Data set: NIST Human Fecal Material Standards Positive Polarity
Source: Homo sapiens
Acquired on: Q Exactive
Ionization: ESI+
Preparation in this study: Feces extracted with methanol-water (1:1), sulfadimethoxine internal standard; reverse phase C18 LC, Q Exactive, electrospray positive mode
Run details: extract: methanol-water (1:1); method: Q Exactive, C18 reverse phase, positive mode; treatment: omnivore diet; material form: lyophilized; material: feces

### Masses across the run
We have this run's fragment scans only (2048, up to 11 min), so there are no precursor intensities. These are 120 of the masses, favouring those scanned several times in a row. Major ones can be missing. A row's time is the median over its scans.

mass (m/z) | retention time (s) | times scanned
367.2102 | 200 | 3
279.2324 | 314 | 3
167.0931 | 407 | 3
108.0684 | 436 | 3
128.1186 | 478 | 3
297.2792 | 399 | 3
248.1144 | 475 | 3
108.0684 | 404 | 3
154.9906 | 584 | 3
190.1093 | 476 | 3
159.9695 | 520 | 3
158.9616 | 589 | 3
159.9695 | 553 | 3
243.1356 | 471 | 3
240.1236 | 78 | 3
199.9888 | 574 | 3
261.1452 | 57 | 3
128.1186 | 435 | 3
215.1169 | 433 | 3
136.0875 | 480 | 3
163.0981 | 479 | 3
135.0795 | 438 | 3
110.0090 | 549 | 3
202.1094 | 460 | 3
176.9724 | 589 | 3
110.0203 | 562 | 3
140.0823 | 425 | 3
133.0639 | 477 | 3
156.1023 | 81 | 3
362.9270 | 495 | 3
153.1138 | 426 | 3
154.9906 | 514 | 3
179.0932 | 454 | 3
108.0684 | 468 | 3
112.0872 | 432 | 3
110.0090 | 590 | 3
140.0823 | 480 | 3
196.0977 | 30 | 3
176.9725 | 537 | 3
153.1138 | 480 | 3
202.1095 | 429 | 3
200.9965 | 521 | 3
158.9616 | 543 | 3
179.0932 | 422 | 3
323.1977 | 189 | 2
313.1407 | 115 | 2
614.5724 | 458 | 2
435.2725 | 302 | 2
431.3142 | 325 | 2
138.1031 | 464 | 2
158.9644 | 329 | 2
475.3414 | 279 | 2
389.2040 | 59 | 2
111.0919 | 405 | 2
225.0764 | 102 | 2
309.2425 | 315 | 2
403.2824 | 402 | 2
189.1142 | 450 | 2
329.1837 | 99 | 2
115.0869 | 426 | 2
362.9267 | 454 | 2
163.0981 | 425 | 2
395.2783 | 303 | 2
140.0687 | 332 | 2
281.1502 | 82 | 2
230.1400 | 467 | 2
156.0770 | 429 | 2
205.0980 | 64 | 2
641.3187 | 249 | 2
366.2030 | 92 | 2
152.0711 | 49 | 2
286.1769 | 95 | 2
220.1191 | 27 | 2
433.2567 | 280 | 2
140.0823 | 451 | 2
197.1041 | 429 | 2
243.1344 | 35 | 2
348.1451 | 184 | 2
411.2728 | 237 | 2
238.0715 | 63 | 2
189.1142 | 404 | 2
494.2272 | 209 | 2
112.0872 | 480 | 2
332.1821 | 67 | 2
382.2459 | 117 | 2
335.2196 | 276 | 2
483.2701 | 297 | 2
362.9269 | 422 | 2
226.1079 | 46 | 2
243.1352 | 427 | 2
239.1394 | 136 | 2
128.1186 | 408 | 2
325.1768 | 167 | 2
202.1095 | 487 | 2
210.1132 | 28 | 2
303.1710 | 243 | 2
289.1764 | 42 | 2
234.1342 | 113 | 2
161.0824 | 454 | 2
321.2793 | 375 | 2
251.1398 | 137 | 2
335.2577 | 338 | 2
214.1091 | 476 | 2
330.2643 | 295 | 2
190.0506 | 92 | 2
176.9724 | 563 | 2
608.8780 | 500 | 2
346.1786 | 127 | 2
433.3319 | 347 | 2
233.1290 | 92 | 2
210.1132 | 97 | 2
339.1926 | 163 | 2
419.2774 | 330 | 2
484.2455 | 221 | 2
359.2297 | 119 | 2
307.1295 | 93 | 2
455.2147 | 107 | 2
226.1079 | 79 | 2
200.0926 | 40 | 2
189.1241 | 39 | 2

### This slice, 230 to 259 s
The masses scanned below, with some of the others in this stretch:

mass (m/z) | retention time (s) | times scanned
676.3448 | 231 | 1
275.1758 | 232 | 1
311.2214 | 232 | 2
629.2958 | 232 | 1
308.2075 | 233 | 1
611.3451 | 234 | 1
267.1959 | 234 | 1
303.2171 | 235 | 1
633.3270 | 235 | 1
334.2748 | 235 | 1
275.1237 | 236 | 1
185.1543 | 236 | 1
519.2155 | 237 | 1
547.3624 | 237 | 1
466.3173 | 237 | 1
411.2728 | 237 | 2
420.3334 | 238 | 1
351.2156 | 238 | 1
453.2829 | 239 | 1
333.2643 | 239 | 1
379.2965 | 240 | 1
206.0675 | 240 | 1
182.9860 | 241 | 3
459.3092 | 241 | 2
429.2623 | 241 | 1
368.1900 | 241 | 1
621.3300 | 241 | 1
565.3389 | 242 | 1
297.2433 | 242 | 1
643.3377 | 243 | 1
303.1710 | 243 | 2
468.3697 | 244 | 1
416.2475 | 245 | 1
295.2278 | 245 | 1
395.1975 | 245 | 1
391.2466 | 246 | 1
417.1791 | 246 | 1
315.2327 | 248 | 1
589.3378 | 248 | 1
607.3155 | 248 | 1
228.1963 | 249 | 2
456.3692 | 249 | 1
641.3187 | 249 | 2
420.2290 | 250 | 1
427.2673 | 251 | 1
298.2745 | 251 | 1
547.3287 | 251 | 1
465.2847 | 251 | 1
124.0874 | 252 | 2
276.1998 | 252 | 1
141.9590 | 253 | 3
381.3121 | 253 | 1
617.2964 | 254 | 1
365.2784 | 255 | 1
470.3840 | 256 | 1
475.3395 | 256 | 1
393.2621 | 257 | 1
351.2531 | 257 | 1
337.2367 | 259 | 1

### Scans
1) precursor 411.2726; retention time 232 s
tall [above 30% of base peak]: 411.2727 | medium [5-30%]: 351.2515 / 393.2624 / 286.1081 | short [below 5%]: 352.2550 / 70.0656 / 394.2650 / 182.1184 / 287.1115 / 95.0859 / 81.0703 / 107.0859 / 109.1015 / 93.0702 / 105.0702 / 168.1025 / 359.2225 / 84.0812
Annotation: Mass differences fit H2O to 393.2624, C2H4O2 to 351.2515. Small ions: 109.1015 C8H13+, 107.0859 C8H11+, 105.0702 C8H9+, 95.0859 C7H11+, 93.0702 C7H9+, 84.0812 C5H10N+, 81.0703 C6H9+, 70.0656 C4H8N+. Possible markers: 70.0656 (proline immonium). Formula: undetermined. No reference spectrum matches.

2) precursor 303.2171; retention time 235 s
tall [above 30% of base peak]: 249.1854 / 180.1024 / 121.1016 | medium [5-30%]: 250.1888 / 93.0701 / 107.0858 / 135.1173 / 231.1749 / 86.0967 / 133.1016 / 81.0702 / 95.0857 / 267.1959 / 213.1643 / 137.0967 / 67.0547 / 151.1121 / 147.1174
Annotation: Mass differences fit 3 H2O to 249.1854. Small ions: 95.0857 C7H11+, 93.0701 C7H9+, 86.0967 C5H12N+, 81.0702 C6H9+, 67.0547 C5H7+. Formula: undetermined. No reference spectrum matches.

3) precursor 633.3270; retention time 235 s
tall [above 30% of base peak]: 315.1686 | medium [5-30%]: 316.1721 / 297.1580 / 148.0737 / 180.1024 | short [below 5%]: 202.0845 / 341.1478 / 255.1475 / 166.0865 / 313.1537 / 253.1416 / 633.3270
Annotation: Likely formula C33H46N4O7 ([M+Na]+, ion C33H46N4NaO7+). Confidence 0.79. Class: Tetrapyrroles and derivatives. Another ion of the same compound would help confirm this.
Annotated peaks:
- m/z 633.3270 C33H46N4NaO7+ (precursor)
- m/z 315.1686 C16H24N2NaO3+
- m/z 297.1580 C16H22N2NaO2+
- m/z 202.0845 C10H13NNaO2+
- m/z 180.1024 C10H14NO2+
- m/z 148.0737 C7H11NNaO+

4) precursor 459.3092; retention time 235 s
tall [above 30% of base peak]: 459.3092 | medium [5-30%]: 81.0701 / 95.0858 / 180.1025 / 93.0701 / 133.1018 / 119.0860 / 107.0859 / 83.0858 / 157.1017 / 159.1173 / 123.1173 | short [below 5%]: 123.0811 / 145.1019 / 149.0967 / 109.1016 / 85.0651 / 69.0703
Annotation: Small ions: 159.1173 C12H15+, 157.1017 C12H13+, 149.0967 C10H13O+, 145.1019 C11H13+, 133.1018 C10H13+, 123.1173 C9H15+, 123.0811 C8H11O+, 119.0860 C9H11+, 109.1016 C8H13+, 107.0859 C8H11+, 95.0858 C7H11+, 93.0701 C7H9+, 85.0651 C5H9O+, 83.0858 C6H11+, 81.0701 C6H9+, 69.0703 C5H9+. Formula: undetermined. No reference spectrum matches.

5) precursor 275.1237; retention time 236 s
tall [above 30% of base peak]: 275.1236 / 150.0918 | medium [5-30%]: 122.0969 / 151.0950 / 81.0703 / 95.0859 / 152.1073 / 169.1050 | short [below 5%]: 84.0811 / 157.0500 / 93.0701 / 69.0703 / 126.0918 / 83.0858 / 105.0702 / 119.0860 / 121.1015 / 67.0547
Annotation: Small ions: 157.0500 C7H9O4+, 150.0918 C9H12NO+, 126.0918 C7H12NO+, 122.0969 C8H12N+, 121.1015 C9H13+, 119.0860 C9H11+, 105.0702 C8H9+, 93.0701 C7H9+, 84.0811 C5H10N+, 83.0858 C6H11+, 81.0703 C6H9+, 69.0703 C5H9+. Ranked ion formulas (unconfirmed): C11H19N2O6+ 0.27. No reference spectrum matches.

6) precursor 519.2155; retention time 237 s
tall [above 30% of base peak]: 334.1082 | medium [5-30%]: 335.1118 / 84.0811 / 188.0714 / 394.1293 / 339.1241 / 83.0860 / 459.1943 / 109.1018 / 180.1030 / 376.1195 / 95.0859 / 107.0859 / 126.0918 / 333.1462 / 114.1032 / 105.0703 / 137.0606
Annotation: Mass differences fit C2H4O2 to 459.1943. Small ions: 137.0606 C8H9O2+, 126.0918 C7H12NO+, 114.1032 C5H12N3+, 109.1018 C8H13+, 107.0859 C8H11+, 105.0703 C8H9+, 95.0859 C7H11+, 84.0811 C5H10N+, 83.0860 C6H11+. Possible markers: 84.0811 (lysine or pipecolate immonium). Formula: undetermined. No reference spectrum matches.

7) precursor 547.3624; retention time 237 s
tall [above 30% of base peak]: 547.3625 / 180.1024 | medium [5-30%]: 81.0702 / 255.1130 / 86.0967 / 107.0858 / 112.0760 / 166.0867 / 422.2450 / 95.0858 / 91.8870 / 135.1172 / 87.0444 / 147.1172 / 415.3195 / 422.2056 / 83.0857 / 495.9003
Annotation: Mass differences fit C5H8O4 to 415.3195. Small ions: 147.1172 C11H15+, 135.1172 C10H15+, 112.0760 C6H10NO+, 107.0858 C8H11+, 95.0858 C7H11+, 87.0444 C4H7O2+, 86.0967 C5H12N+, 83.0857 C6H11+, 81.0702 C6H9+. Possible markers: 86.0967 (leucine or isoleucine immonium). Formula: undetermined. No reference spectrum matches.

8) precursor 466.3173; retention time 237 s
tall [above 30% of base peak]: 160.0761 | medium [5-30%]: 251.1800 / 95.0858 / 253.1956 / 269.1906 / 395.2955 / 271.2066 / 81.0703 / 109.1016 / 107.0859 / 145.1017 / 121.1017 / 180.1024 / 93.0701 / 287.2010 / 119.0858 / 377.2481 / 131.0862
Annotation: Ion formula C26H44NO6+; adduct and structure open. Confidence 0.94.
Annotated peaks:
- m/z 377.2481 C26H33O2+
- m/z 287.2010 C19H27O2+ (loss of C7H17NO4)
- m/z 271.2066 C19H27O+ (loss of C7H17NO5)
- m/z 253.1956 C19H25+
- m/z 251.1800 C19H23+
- m/z 180.1024 C10H14NO2+
- m/z 160.0761 C10H10NO+
- m/z 145.1017 C11H13+
- m/z 131.0862 C10H11+
- m/z 121.1017 C9H13+
- m/z 119.0858 C9H11+
- m/z 109.1016 C8H13+
- m/z 107.0859 C8H11+
- m/z 95.0858 C7H11+
- m/z 93.0701 C7H9+
- m/z 81.0703 C6H9+

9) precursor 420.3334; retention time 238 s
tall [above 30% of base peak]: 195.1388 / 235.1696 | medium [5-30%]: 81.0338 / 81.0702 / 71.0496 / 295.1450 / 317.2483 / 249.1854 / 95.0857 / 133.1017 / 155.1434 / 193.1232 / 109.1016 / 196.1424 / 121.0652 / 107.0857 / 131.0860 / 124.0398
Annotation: Tentative composition C22H46NO6+. Another ion of the same compound would help confirm this. Confidence 0.65.
Annotated peaks:
- m/z 317.2483 C21H33O2+
- m/z 195.1388 C12H19O2+
- m/z 193.1232 C12H17O2+
- m/z 155.1434 C10H19O+
- m/z 133.1017 C10H13+
- m/z 131.0860 C10H11+
- m/z 121.0652 C8H9O+
- m/z 109.1016 C8H13+
- m/z 107.0857 C8H11+
- m/z 95.0857 C7H11+
- m/z 81.0702 C6H9+
- m/z 81.0338 C5H5O+
- m/z 71.0496 C4H7O+

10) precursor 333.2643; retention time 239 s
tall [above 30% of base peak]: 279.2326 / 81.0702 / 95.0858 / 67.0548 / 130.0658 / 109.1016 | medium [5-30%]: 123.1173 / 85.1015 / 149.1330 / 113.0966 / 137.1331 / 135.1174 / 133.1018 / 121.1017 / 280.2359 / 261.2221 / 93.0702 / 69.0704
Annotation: Likely formula C18H36O5 ([M+H]+, ion C18H37O5+). Confidence 0.98. Class: Fatty Acyls.
Annotated peaks:
- m/z 279.2326 C18H31O2+ (loss of 3 H2O)
- m/z 261.2221 C18H29O+
- m/z 149.1330 C11H17+
- m/z 137.1331 C10H17+
- m/z 135.1174 C10H15+
- m/z 133.1018 C10H13+
- m/z 123.1173 C9H15+
- m/z 121.1017 C9H13+
- m/z 113.0966 C7H13O+
- m/z 109.1016 C8H13+
- m/z 95.0858 C7H11+
- m/z 93.0702 C7H9+
- m/z 85.1015 C6H13+
- m/z 81.0702 C6H9+
- m/z 69.0704 C5H9+
- m/z 67.0548 C5H7+
Chance of each structure for C18H36O5 [M+H]+:
- CCCCCC(O)C(O)CC(O)CCCCCCCCC(=O)O (in silico), p=5%
- 9,10,13-trihydroxystearic acid, CCCCCC(O)CCC(O)C(O)CCCCCCCC(=O)O, p=4%
- 9,12,13-trihydroxyoctadecanoic acid, CCCCCC(O)C(O)CCC(O)CCCCCCCC(=O)O (in silico), p=3%
- something else, p=88%

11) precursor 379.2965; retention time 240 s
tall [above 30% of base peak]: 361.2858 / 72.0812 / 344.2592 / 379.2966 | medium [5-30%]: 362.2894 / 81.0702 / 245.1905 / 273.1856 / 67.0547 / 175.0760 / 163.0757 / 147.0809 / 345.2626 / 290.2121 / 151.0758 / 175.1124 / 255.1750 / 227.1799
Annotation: Likely formula C22H38N2O3 ([M+H]+, ion C22H39N2O3+). Confidence 0.89.
Annotated peaks:
- m/z 379.2966 C22H39N2O3+ (precursor)
- m/z 361.2858 C22H37N2O2+ (loss of H2O)
- m/z 344.2592 C22H34NO2+ (loss of H2O + NH3)
- m/z 290.2121 C18H28NO2+ (loss of C4H11NO)
- m/z 245.1905 C17H25O+ (loss of C5H14N2O2)
- m/z 175.1124 C12H15O+
- m/z 175.0760 C11H11O2+
- m/z 163.0757 C10H11O2+
- m/z 151.0758 C9H11O2+
- m/z 147.0809 C10H11O+
- m/z 81.0702 C6H9+
- m/z 72.0812 C4H10N+
- m/z 67.0547 C5H7+

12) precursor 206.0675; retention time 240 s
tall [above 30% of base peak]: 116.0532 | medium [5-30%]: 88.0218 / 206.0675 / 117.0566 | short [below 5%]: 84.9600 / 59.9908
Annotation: Likely formula C8H15NOS2 ([M+H]+, ion C8H16NOS2+). Confidence 0.99.
Annotated peaks:
- m/z 206.0675 C8H16NOS2+ (precursor)
- m/z 116.0532 C5H10NS+ (loss of C3H6OS)
- m/z 88.0218 C3H6NS+ (loss of C5H10OS)
Chance of each structure for C8H15NOS2 [M+H]+:
- oxiran-2-ylmethyl N,N-diethylcarbamodithioate, CCN(CC)C(=S)SCC1CO1, p=17%
- 2-oxopropyl N,N-diethylcarbamodithioate, CCN(CC)C(=S)SCC(C)=O, p=9%
- something else, p=74%

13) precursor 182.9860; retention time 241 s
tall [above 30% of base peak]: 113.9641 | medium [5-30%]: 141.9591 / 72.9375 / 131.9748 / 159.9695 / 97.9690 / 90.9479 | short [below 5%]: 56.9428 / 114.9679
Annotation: Likely inorganic or metal-containing ion. Confidence 0.80.

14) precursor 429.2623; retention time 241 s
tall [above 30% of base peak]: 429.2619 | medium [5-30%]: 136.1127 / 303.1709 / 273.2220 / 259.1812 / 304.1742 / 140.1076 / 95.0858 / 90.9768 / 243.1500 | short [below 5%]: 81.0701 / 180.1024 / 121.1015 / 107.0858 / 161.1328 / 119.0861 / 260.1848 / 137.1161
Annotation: Small ions: 161.1328 C12H17+, 140.1076 C8H14NO+, 136.1127 C9H14N+, 121.1015 C9H13+, 119.0861 C9H11+, 107.0858 C8H11+, 95.0858 C7H11+, 81.0701 C6H9+. Formula: undetermined. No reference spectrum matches.

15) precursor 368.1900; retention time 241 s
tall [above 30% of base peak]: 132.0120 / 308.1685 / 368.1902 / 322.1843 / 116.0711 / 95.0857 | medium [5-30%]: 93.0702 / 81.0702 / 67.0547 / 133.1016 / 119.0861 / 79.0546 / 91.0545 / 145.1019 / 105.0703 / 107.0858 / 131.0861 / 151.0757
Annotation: Likely formula C19H29NO4S ([M+H]+, ion C19H30NO4S+). Confidence 0.90.
Annotated peaks:
- m/z 368.1902 C19H30NO4S+ (precursor)
- m/z 322.1843 C18H28NO2S+ (loss of CH2O2)
- m/z 308.1685 C17H26NO2S+ (loss of C2H4O2)
- m/z 151.0757 C9H11O2+
- m/z 145.1019 C11H13+
- m/z 133.1016 C10H13+
- m/z 132.0120 C4H6NO2S+
- m/z 131.0861 C10H11+
- m/z 119.0861 C9H11+
- m/z 116.0711 C5H10NO2+
- m/z 107.0858 C8H11+
- m/z 105.0703 C8H9+
- m/z 95.0857 C7H11+
- m/z 93.0702 C7H9+
- m/z 91.0545 C7H7+
- m/z 81.0702 C6H9+
- m/z 79.0546 C6H7+
- m/z 67.0547 C5H7+

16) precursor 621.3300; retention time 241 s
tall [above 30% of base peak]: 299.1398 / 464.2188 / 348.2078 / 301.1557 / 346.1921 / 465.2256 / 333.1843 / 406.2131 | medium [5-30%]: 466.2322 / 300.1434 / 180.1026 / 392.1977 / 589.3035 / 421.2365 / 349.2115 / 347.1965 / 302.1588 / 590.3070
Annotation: Likely formula C34H44N4O7 ([M+H]+, ion C34H45N4O7+). Confidence 0.76.
Annotated peaks:
- m/z 589.3035 C33H41N4O6+ (loss of CH4O)
- m/z 465.2256 C26H31N3O5+•
- m/z 464.2188 C26H30N3O5+ (loss of C8H15NO2)
- m/z 421.2365 C25H31N3O3+•
- m/z 406.2131 C24H28N3O3+
- m/z 392.1977 C23H26N3O3+
- m/z 348.2078 C22H26N3O+
- m/z 346.1921 C22H24N3O+
- m/z 333.1843 C21H23N3O+•
- m/z 301.1557 C17H21N2O3+
- m/z 299.1398 C17H19N2O3+
- m/z 180.1026 C10H14NO2+

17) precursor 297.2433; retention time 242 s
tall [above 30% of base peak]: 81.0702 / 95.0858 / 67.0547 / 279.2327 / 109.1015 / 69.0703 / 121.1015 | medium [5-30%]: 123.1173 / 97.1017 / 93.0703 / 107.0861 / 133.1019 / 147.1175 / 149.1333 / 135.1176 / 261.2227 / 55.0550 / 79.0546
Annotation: Elutes with scan 10, and together they fit one molecule, C18H36O5, as [M+H]+ there and [M+H-2H2O]+ here. From this scan alone: Tentative: FA 18:2;O (C18H32O3, [M+H]+). Class: fatty acid.
Annotated peaks:
- m/z 279.2327 C18H31O2+ (loss of H2O)
- m/z 261.2227 C18H29O+ (loss of 2 H2O)
- m/z 149.1333 C11H17+ (loss of C7H16O3)
- m/z 147.1175 C11H15+
- m/z 135.1176 C10H15+ (loss of C8H18O3)
- m/z 133.1019 C10H13+
- m/z 123.1173 C9H15+ (loss of C9H18O3)
- m/z 121.1015 C9H13+ (loss of C9H20O3)
- m/z 109.1015 C8H13+ (loss of C10H20O3)
- m/z 107.0861 C8H11+ (loss of C10H22O3)
- m/z 97.1017 C7H13+
- m/z 95.0858 C7H11+
- m/z 93.0703 C7H9+
- m/z 81.0702 C6H9+
- m/z 79.0546 C6H7+
- m/z 69.0703 C5H9+
- m/z 67.0547 C5H7+
- m/z 55.0550 C4H7+

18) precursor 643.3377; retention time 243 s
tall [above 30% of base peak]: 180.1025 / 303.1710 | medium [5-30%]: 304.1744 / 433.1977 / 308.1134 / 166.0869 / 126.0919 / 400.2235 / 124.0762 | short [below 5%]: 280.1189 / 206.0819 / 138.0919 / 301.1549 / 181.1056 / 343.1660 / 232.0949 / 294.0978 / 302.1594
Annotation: Small ions: 126.0919 C7H12NO+, 124.0762 C7H10NO+. Formula: undetermined. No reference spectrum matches.

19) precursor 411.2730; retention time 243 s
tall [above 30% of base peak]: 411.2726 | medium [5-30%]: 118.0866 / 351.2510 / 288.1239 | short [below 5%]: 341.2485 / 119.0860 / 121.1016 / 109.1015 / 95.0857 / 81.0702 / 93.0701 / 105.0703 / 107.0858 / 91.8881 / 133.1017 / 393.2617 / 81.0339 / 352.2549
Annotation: Tentative composition C21H40NaO6+. Another ion of the same compound would help confirm this. Confidence 0.76.
Annotated peaks:
- m/z 411.2726 C21H40NaO6+ (precursor)
- m/z 393.2617 C21H38NaO5+ (loss of H2O)
- m/z 351.2510 C19H36NaO4+ (loss of C2H4O2)
- m/z 133.1017 C10H13+
- m/z 121.1016 C9H13+
- m/z 119.0860 C9H11+
- m/z 109.1015 C8H13+
- m/z 107.0858 C8H11+
- m/z 105.0703 C8H9+
- m/z 95.0857 C7H11+
- m/z 93.0701 C7H9+
- m/z 81.0702 C6H9+
- m/z 81.0339 C5H5O+

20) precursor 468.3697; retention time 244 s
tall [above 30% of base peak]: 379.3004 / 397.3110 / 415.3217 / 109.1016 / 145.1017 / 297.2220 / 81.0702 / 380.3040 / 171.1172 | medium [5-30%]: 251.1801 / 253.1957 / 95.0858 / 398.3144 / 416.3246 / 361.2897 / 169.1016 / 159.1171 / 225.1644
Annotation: Likely formula C27H46O5 ([M+NH4]+, ion C27H50NO5+). Confidence 0.95. Class: Steroids and steroid derivatives.
Annotated peaks:
- m/z 415.3217 C27H43O3+ (loss of 2 H2O + NH3)
- m/z 397.3110 C27H41O2+
- m/z 379.3004 C27H39O+
- m/z 253.1957 C19H25+
- m/z 251.1801 C19H23+
- m/z 225.1644 C17H21+
- m/z 171.1172 C13H15+
- m/z 169.1016 C13H13+
- m/z 159.1171 C12H15+
- m/z 145.1017 C11H13+
- m/z 109.1016 C8H13+
- m/z 95.0858 C7H11+
- m/z 81.0702 C6H9+

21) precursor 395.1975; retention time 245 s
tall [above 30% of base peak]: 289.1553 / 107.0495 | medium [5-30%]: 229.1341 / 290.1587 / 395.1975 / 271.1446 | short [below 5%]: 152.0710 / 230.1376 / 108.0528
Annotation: Likely formula C23H26N2O4 ([M+H]+, ion C23H27N2O4+). Confidence 0.98.
Annotated peaks:
- m/z 395.1975 C23H27N2O4+ (precursor)
- m/z 289.1553 C16H21N2O3+ (loss of C7H6O)
- m/z 271.1446 C16H19N2O2+ (loss of C7H8O2)
- m/z 229.1341 C14H17N2O+ (loss of C9H10O3)
- m/z 152.0710 C8H10NO2+
- m/z 107.0495 C7H7O+

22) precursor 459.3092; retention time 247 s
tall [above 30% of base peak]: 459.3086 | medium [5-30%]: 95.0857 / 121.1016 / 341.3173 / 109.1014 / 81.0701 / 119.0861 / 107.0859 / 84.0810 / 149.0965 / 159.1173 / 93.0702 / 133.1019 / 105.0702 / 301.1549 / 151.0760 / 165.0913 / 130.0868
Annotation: Small ions: 159.1173 C12H15+, 151.0760 C9H11O2+, 149.0965 C10H13O+, 133.1019 C10H13+, 130.0868 C6H12NO2+, 121.1016 C9H13+, 119.0861 C9H11+, 109.1014 C8H13+, 107.0859 C8H11+, 105.0702 C8H9+, 95.0857 C7H11+, 93.0702 C7H9+, 84.0810 C5H10N+, 81.0701 C6H9+. Possible markers: 84.0810 (lysine or pipecolate immonium). Formula: undetermined. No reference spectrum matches.

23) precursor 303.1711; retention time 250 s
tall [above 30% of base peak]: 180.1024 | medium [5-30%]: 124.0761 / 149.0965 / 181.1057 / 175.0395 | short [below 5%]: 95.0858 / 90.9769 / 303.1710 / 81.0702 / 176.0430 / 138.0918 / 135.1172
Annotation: Tentative composition C17H23N2O3+. Confidence 0.53.
Annotated peaks:
- m/z 303.1710 C17H23N2O3+ (precursor)
- m/z 180.1024 C10H14NO2+ (loss of C7H9NO)
- m/z 175.0395 C10H7O3+ (loss of C7H16N2)
- m/z 149.0965 C10H13O+ (loss of C7H10N2O2)
- m/z 124.0761 C7H10NO+ (loss of C10H13NO2)

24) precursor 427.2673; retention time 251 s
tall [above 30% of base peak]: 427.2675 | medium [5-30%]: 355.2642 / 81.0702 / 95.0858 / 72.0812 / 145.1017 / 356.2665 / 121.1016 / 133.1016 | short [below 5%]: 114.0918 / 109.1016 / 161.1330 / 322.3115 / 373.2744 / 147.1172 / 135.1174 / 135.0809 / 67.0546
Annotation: Small ions: 161.1330 C12H17+, 147.1172 C11H15+, 145.1017 C11H13+, 135.1174 C10H15+, 135.0809 C9H11O+, 133.1016 C10H13+, 121.1016 C9H13+, 114.0918 C6H12NO+, 109.1016 C8H13+, 95.0858 C7H11+, 81.0702 C6H9+, 72.0812 C4H10N+, 67.0546 C5H7+. Formula: undetermined. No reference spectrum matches.

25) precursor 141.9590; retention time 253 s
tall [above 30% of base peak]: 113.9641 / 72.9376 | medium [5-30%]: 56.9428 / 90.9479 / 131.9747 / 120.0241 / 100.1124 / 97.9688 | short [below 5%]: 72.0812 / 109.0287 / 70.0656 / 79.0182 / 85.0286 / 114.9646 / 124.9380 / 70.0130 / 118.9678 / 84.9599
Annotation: Likely inorganic or metal-containing ion. Confidence 0.80.

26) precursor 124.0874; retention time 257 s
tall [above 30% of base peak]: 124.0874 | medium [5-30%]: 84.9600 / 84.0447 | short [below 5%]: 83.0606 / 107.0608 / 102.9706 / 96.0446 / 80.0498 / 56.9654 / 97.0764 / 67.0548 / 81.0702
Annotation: Tentative composition C6H10N3+. The call may need more than this one scan.

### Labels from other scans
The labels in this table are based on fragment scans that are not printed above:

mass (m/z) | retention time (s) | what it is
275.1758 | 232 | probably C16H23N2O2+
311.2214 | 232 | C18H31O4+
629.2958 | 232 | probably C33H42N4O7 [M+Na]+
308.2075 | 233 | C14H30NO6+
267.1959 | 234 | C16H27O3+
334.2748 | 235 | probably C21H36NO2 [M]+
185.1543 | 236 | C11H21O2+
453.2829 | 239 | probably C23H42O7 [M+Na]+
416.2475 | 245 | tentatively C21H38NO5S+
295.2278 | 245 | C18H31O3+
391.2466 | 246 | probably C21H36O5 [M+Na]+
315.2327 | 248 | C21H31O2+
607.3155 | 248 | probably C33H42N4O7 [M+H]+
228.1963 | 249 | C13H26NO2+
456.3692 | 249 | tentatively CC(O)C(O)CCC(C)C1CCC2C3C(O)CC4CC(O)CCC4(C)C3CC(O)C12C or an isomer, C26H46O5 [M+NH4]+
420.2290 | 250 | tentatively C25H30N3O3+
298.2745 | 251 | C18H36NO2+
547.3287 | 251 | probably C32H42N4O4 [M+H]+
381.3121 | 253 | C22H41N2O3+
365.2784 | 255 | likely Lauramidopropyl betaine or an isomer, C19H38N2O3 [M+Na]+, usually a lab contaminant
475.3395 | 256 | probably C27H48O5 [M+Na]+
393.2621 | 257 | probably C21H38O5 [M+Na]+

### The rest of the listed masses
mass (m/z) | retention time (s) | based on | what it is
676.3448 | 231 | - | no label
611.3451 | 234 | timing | probably [M+H]+ of the molecule that gives 633.3270 (C33H46N4O7)
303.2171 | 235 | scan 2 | no label
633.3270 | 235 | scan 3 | probably C33H46N4O7 [M+Na]+
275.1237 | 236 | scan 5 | no label
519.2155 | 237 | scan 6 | no label
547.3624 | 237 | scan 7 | no label
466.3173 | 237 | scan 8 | C26H44NO6+
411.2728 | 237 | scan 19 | tentatively C21H40NaO6+
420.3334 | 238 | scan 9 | tentatively C22H46NO6+
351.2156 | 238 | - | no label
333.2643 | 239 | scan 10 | probably C18H36O5 [M+H]+
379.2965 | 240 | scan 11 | probably C22H38N2O3 [M+H]+
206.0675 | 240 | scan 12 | probably C8H15NOS2 [M+H]+
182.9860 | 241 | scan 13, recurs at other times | probably an inorganic or metal-containing ion (perhaps background, or a peak's tail)
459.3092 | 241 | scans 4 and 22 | no label
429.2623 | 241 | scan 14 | no label
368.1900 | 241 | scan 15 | probably C19H29NO4S [M+H]+
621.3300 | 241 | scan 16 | probably C34H44N4O7 [M+H]+
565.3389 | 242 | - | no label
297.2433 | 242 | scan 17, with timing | tentatively FA 18:2;O or an isomer, C18H32O3 [M+H]+, though it may just be [M+H-2H2O]+ of the molecule that gives 333.2643 (C18H36O5)
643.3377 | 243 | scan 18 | no label
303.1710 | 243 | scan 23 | tentatively C17H23N2O3+
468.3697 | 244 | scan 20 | probably C27H46O5 [M+NH4]+
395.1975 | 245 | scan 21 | probably C23H26N2O4 [M+H]+
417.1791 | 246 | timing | probably [M+Na]+ of the molecule that gives 395.1975 (C23H26N2O4)
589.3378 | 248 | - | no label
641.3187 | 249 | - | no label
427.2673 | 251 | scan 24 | no label
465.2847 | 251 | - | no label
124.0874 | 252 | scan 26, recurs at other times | tentatively C6H10N3+ (perhaps background, or a peak's tail)
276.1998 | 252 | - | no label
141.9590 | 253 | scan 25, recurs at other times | probably an inorganic or metal-containing ion (perhaps background, or a peak's tail)
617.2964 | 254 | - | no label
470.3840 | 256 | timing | probably [M+NH4]+ of the molecule that gives 475.3395 (C27H48O5)
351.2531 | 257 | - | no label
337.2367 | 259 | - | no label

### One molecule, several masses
- At 235 s, 2 masses probably come from one molecule, C33H46N4O7: 633.3270 [M+Na]+ and 611.3451 [M+H]+.
- At 245 s, 2 masses probably come from one molecule, C23H26N2O4: 395.1975 [M+H]+ and 417.1791 [M+Na]+.
- At 256 s, 2 masses probably come from one molecule, C27H48O5: 475.3395 [M+Na]+ and 470.3840 [M+NH4]+.